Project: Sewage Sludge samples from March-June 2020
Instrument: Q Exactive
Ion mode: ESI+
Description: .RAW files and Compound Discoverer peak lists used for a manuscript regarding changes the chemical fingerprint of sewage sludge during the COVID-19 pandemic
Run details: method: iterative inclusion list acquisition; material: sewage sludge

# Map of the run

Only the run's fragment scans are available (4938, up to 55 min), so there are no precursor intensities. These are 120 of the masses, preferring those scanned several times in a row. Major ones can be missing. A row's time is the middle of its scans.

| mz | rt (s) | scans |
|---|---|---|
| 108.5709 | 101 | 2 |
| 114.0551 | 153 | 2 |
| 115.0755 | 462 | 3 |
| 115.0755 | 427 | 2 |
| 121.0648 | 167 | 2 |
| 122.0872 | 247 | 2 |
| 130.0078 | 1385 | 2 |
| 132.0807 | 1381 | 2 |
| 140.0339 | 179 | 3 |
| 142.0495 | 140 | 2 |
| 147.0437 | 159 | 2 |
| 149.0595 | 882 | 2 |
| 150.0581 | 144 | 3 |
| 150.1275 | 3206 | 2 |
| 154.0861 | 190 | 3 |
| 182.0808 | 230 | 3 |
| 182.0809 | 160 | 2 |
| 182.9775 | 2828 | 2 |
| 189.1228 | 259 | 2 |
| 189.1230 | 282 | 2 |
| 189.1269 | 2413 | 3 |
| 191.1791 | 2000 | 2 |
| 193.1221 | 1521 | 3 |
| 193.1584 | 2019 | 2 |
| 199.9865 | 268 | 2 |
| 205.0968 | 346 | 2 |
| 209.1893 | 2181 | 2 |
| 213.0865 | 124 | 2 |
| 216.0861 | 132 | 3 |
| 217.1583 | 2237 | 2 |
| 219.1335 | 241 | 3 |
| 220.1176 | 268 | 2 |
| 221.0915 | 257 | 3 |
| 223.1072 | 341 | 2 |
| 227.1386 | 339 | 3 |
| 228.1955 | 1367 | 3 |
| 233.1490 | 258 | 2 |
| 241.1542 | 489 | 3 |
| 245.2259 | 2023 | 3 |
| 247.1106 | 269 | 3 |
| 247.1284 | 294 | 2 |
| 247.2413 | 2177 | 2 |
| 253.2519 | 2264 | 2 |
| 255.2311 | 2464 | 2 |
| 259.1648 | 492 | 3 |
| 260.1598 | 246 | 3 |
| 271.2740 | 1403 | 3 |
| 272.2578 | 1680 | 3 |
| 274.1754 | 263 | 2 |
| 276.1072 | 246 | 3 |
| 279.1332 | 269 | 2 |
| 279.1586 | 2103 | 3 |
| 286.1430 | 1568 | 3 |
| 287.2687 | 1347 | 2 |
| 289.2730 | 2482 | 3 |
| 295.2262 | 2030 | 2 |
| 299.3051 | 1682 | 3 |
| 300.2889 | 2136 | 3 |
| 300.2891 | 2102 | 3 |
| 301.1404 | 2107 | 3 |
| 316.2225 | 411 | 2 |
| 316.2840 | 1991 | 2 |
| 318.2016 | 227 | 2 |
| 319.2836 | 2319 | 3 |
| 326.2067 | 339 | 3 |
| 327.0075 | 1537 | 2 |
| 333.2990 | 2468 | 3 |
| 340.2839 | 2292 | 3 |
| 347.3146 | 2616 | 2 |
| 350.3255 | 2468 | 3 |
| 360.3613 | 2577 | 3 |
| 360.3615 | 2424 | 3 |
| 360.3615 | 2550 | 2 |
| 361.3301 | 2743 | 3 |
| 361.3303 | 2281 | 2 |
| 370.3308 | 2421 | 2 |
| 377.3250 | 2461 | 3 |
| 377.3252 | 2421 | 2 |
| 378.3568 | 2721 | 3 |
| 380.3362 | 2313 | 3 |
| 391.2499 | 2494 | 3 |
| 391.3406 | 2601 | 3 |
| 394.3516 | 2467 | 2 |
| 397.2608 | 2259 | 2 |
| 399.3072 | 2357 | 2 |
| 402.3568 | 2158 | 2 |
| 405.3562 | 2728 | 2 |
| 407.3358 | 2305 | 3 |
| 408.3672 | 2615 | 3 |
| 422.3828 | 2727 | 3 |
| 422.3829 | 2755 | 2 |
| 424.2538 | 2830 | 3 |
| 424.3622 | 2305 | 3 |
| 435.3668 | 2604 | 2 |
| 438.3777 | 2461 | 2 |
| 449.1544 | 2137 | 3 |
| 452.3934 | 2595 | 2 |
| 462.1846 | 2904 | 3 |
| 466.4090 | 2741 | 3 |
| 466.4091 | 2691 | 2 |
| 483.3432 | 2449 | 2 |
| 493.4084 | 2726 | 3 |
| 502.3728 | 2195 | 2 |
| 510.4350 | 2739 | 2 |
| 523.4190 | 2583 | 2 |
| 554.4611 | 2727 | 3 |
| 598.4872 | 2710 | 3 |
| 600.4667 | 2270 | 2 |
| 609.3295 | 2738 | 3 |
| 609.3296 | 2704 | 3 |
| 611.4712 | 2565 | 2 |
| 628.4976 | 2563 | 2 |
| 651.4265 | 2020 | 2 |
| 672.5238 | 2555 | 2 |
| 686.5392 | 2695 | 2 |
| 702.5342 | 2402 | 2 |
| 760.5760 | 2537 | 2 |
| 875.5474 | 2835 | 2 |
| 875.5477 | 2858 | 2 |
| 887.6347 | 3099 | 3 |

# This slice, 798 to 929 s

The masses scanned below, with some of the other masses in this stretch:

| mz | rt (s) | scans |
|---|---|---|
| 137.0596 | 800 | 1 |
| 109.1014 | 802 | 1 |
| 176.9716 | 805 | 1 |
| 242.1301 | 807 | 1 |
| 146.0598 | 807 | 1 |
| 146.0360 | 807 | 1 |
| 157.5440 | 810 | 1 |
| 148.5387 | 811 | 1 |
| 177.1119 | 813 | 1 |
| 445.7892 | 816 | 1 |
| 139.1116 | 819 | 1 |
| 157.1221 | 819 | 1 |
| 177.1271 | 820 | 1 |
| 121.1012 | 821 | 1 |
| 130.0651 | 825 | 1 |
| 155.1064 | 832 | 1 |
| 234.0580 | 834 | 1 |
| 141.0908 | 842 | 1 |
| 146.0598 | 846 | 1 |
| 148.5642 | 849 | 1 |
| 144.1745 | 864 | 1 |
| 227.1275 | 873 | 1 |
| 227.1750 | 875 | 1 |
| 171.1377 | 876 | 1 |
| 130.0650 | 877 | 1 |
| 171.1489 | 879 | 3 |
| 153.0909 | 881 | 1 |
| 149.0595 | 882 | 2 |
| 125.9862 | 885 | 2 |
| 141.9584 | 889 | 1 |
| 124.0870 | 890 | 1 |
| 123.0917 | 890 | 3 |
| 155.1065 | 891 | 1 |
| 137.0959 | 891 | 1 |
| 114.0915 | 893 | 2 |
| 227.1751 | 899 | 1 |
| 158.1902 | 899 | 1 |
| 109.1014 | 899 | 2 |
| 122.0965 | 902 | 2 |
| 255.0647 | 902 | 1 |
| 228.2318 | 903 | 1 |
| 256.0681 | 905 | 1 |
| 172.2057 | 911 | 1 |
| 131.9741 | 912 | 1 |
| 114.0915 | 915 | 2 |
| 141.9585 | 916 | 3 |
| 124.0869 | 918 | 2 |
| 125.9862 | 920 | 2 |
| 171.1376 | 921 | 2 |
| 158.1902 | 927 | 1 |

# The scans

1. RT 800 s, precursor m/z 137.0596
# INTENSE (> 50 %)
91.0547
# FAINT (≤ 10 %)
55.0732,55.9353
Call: Ion C8H9O2+, likely [M+H]+ of C8H8O2; structure open.
Peak formulas, by exact mass:
  m/z 91.0547 C7H7+ (loss of CH2O2)
Chance of each structure for C8H8O2 [M+H]+:
  Phenylacetic acid, O=C(O)Cc1ccccc1: 0.27
  2-Hydroxyacetophenone, O=C(CO)c1ccccc1: 0.04
  other: 0.69

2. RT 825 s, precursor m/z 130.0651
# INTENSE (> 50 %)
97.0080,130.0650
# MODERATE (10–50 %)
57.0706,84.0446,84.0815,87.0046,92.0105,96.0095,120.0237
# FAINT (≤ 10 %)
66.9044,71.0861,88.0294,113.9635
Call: Best ion formula, uncertain: C9H8N+. The call may need more than this one scan. Much of the strong signal is not assigned to this ion.

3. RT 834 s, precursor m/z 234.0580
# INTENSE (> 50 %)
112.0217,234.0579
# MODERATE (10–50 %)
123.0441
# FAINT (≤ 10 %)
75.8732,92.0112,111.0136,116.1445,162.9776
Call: Tentative formulas, best first: C12H12NO2S+ 0.90. If right, neutral C12H11NO2S, [M+H]+. Under C12H12NO2S+: peaks explained: 123.0441 C7H7O2+, 112.0217 C5H6NS+.

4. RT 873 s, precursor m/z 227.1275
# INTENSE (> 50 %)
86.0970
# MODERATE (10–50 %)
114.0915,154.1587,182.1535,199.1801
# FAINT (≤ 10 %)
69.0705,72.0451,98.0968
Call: Fragments with one fitting formula: 86.0970 C5H12N+.

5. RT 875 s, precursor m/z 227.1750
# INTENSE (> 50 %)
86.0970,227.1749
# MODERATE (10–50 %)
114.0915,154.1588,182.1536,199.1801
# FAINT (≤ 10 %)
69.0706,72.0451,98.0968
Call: [M+H]+ of C12H22N2O2; a weak lead is Cyclo(L-leucyl-leucyl), CC(C)CC1NC(=O)C(CC(C)C)NC1=O or something close to it.
Peak formulas, by exact mass:
  m/z 69.0706 C5H9+
  m/z 86.0970 C5H12N+
  m/z 114.0915 C6H12NO+
  m/z 154.1588 C10H20N+ (loss of C2H3NO2)
  m/z 182.1536 C11H20NO+ (loss of CH3NO)
  m/z 199.1801 C11H23N2O+ (loss of CO)
  m/z 227.1749 C12H23N2O2+ (precursor)

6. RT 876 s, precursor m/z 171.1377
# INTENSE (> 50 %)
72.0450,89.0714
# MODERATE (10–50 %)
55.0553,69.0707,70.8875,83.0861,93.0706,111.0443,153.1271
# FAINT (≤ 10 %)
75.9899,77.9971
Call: Ion C10H19O2+, likely [M+H]+ of C10H18O2; structure open.

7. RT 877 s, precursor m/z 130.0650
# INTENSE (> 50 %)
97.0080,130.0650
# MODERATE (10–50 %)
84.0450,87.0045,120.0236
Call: Ion formula C9H8N+; adduct and structure open. A better scan would help confirm this. Much of the strong signal is not assigned to this ion.

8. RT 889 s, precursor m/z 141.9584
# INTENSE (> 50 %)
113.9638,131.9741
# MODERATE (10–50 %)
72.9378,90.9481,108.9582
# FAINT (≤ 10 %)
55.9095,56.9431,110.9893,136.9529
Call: Likely inorganic or metal-containing ion.

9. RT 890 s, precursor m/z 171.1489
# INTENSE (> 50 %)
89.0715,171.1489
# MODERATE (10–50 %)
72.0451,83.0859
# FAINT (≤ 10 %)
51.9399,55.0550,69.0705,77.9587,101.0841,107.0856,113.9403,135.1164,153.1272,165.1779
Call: Ion C9H19N2O+, likely [M+H]+ of C9H18N2O; structure open.
Peak formulas, by exact mass:
  m/z 55.0550 C4H7+
  m/z 69.0705 C5H9+
  m/z 72.0451 C3H6NO+ (loss of C6H13N)
  m/z 83.0859 C6H11+ (loss of C3H8N2O)
  m/z 89.0715 C3H9N2O+ (loss of C6H10)
  m/z 107.0856 C8H11+
  m/z 171.1489 C9H19N2O+ (precursor)
Chance of each structure for C9H18N2O [M+H]+:
  3-Cyclohexyl-1,1-dimethylurea, CN(C)C(=O)NC1CCCCC1: 0.27
  other: 0.73

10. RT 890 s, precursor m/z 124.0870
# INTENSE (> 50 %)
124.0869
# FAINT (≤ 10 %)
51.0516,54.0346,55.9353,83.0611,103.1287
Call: Best ion formula, uncertain: C6H10N3+.

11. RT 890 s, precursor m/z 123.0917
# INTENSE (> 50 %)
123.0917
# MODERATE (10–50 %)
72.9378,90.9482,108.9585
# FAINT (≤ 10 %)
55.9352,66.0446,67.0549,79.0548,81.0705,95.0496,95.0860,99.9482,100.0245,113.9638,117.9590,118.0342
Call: Best ion formula, uncertain: C7H11N2+. The call may need more than this one scan.

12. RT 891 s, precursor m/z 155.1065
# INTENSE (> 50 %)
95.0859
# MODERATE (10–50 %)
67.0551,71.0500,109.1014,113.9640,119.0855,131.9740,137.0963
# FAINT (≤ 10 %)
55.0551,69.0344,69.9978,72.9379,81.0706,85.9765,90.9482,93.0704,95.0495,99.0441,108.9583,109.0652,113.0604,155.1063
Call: Ion C9H15O2+, likely [M+H]+ of C9H14O2; structure open.
Peak formulas, by exact mass:
  m/z 55.0551 C4H7+
  m/z 67.0551 C5H7+ (loss of C4H8O2)
  m/z 69.0344 C4H5O+ (loss of C5H10O)
  m/z 71.0500 C4H7O+ (loss of C5H8O)
  m/z 81.0706 C6H9+ (loss of C3H6O2)
  m/z 93.0704 C7H9+ (loss of C2H6O2)
  m/z 95.0495 C6H7O+ (loss of C3H8O)
  m/z 95.0859 C7H11+ (loss of C2H4O2)
  m/z 99.0441 C5H7O2+ (loss of C4H8)
  m/z 109.0652 C7H9O+ (loss of C2H6O)
  m/z 109.1014 C8H13+ (loss of CH2O2)
  m/z 113.0604 C6H9O2+ (loss of C3H6)
  m/z 119.0855 C9H11+ (loss of 2 H2O)
  m/z 137.0963 C9H13O+ (loss of H2O)
  m/z 155.1063 C9H15O2+ (precursor)
Chance of each structure for C9H14O2 [M+H]+:
  5-pent-1-enyloxolan-2-one, CCCC=CC1CCC(=O)O1: 0.20
  other: 0.80

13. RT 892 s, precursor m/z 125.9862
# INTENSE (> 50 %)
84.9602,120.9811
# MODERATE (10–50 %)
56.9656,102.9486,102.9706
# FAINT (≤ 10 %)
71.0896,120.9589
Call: Likely inorganic or metal-containing ion.

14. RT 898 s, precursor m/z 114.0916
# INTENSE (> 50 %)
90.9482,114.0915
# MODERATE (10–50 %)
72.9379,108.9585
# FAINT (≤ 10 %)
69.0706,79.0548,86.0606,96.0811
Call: Best ion formula, uncertain: C6H12NO+. May be an in-source fragment. Much of the strong signal is not assigned to this ion.

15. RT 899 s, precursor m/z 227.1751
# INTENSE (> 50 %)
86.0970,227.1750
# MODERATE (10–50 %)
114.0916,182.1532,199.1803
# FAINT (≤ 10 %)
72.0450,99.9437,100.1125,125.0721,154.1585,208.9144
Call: [M+H]+ of C12H22N2O2; a weak lead is Cyclo(L-leucyl-leucyl), CC(C)CC1NC(=O)C(CC(C)C)NC1=O or something close to it.
Peak formulas, by exact mass:
  m/z 72.0450 C3H6NO+
  m/z 86.0970 C5H12N+
  m/z 100.1125 C6H14N+
  m/z 114.0916 C6H12NO+
  m/z 125.0721 C6H9N2O+
  m/z 154.1585 C10H20N+ (loss of C2H3NO2)
  m/z 199.1803 C11H23N2O+ (loss of CO)
  m/z 227.1750 C12H23N2O2+ (precursor)

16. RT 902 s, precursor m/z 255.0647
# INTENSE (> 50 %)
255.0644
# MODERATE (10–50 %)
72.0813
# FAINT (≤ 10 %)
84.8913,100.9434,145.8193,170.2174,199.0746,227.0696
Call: Ion formula C15H11O4+; adduct and structure open. A better scan would help confirm this.

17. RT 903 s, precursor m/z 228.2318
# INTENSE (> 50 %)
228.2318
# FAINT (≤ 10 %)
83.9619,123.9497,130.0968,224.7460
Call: Best ion formula, uncertain: C14H30NO+. A better scan would help confirm this.

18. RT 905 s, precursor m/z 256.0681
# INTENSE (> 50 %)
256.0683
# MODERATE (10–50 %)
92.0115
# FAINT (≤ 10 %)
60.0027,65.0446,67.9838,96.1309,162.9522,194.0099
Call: Best ion formula, uncertain: C15H11O4+. The selected precursor is its M+1 isotope peak.

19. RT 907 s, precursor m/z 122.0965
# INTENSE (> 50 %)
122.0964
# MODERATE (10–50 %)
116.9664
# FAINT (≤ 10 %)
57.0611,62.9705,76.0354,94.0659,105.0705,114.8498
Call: Best ion formula, uncertain: C8H12N+.

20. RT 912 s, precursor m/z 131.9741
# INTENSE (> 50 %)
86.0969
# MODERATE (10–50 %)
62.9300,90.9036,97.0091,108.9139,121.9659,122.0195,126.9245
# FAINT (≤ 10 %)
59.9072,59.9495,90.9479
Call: Likely inorganic or metal-containing ion. A better scan would help confirm this.

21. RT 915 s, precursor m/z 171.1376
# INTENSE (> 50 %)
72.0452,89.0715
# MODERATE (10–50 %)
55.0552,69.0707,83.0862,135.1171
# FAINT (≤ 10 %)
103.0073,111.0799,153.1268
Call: Ion formula C10H19O2+; adduct and structure open. This ion alone may not settle the call.

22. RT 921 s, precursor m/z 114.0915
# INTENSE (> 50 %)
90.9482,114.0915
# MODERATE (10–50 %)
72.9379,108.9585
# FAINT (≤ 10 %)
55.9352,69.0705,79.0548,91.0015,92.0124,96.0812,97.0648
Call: Best ion formula, uncertain: C6H12NO+. Much of the strong signal is not assigned to this ion.

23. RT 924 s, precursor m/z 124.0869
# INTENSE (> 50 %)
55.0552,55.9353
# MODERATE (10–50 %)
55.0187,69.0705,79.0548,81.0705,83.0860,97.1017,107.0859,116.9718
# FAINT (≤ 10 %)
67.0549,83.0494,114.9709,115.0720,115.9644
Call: Best ion formula, uncertain: C6H10N3+. A better scan would help confirm this. Much of the strong signal is not assigned to this ion.

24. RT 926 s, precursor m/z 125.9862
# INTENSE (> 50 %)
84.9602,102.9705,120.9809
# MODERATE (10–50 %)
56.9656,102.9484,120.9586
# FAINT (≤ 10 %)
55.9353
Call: Likely inorganic or metal-containing ion.

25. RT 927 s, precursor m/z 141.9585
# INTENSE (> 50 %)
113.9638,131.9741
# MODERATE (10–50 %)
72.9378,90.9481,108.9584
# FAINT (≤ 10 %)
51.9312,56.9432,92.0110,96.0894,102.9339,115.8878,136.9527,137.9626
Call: Likely inorganic or metal-containing ion.

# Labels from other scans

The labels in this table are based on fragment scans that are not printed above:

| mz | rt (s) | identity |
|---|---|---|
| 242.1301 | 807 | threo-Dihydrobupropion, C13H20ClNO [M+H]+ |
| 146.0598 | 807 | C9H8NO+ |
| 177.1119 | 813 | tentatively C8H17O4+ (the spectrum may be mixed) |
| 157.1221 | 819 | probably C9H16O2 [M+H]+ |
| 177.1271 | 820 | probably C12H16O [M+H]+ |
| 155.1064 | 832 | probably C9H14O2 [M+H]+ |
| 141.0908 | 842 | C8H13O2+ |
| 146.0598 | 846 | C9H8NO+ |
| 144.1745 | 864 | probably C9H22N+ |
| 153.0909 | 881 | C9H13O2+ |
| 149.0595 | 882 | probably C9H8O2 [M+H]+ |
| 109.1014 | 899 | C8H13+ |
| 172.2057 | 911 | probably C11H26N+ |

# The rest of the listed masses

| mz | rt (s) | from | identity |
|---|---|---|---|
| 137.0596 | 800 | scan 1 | probably C8H8O2 [M+H]+ |
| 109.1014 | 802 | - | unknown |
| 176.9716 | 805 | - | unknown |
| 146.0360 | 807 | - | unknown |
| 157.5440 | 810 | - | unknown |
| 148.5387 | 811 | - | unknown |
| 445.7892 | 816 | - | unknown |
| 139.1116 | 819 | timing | probably [M+H-H2O]+ of the molecule that gives 157.1221 (C9H16O2) |
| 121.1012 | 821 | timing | probably [M+H-2H2O]+ of the molecule that gives 157.1221 (C9H16O2) |
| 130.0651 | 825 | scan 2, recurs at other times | tentatively C9H8N+ (the spectrum may be mixed) (perhaps background, or a peak's tail) |
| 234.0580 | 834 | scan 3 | unknown |
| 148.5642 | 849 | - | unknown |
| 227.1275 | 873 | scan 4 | unknown |
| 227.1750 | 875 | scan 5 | tentatively Cyclo(L-leucyl-leucyl) or an isomer, C12H22N2O2 [M+H]+ |
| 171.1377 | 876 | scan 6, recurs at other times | probably C10H18O2 [M+H]+ (perhaps background, or a peak's tail) |
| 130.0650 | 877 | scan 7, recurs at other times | probably C9H8N+ (the spectrum may be mixed) (perhaps background, or a peak's tail) |
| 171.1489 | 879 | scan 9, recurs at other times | probably C9H18N2O [M+H]+ (perhaps background, or a peak's tail) |
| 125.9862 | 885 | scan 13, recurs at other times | probably an inorganic or metal-containing ion (perhaps background, or a peak's tail) |
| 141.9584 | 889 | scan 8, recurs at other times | probably an inorganic or metal-containing ion (perhaps background, or a peak's tail) |
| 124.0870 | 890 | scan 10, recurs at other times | tentatively C6H10N3+ (perhaps background, or a peak's tail) |
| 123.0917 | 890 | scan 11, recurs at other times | tentatively C7H11N2+ (perhaps background, or a peak's tail) |
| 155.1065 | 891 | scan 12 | probably C9H14O2 [M+H]+ |
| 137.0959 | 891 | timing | probably [M+H-H2O]+ of the molecule that gives 155.1065 (C9H14O2) |
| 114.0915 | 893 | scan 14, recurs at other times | tentatively C6H12NO+ (the spectrum may be mixed) (perhaps background, or a peak's tail) |
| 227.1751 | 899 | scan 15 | tentatively Cyclo(L-leucyl-leucyl) or an isomer, C12H22N2O2 [M+H]+ |
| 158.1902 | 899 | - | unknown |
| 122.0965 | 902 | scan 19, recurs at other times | tentatively C8H12N+ (perhaps background, or a peak's tail) |
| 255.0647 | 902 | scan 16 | probably C15H11O4+ |
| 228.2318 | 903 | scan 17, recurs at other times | tentatively C14H30NO+ (perhaps background, or a peak's tail) |
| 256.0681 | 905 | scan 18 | perhaps an isotope peak of C15H11O4+ |
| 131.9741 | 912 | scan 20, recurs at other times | probably an inorganic or metal-containing ion (perhaps background, or a peak's tail) |
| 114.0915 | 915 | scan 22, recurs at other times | tentatively C6H12NO+ (the spectrum may be mixed) (perhaps background, or a peak's tail) |
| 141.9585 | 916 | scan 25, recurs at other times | probably an inorganic or metal-containing ion (perhaps background, or a peak's tail) |
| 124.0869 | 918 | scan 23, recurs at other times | tentatively C6H10N3+ (the spectrum may be mixed) (perhaps background, or a peak's tail) |
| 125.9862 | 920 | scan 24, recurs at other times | probably an inorganic or metal-containing ion (perhaps background, or a peak's tail) |
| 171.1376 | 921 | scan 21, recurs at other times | probably C10H19O2+ (perhaps background, or a peak's tail) |
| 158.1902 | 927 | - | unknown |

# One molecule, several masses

- At 819 s, 3 masses probably come from one molecule, C9H16O2: 157.1221 [M+H]+, 139.1116 [M+H-H2O]+ and 121.1012 [M+H-2H2O]+.
- At 891 s, 2 masses probably come from one molecule, C9H14O2: 155.1065 [M+H]+ and 137.0959 [M+H-H2O]+.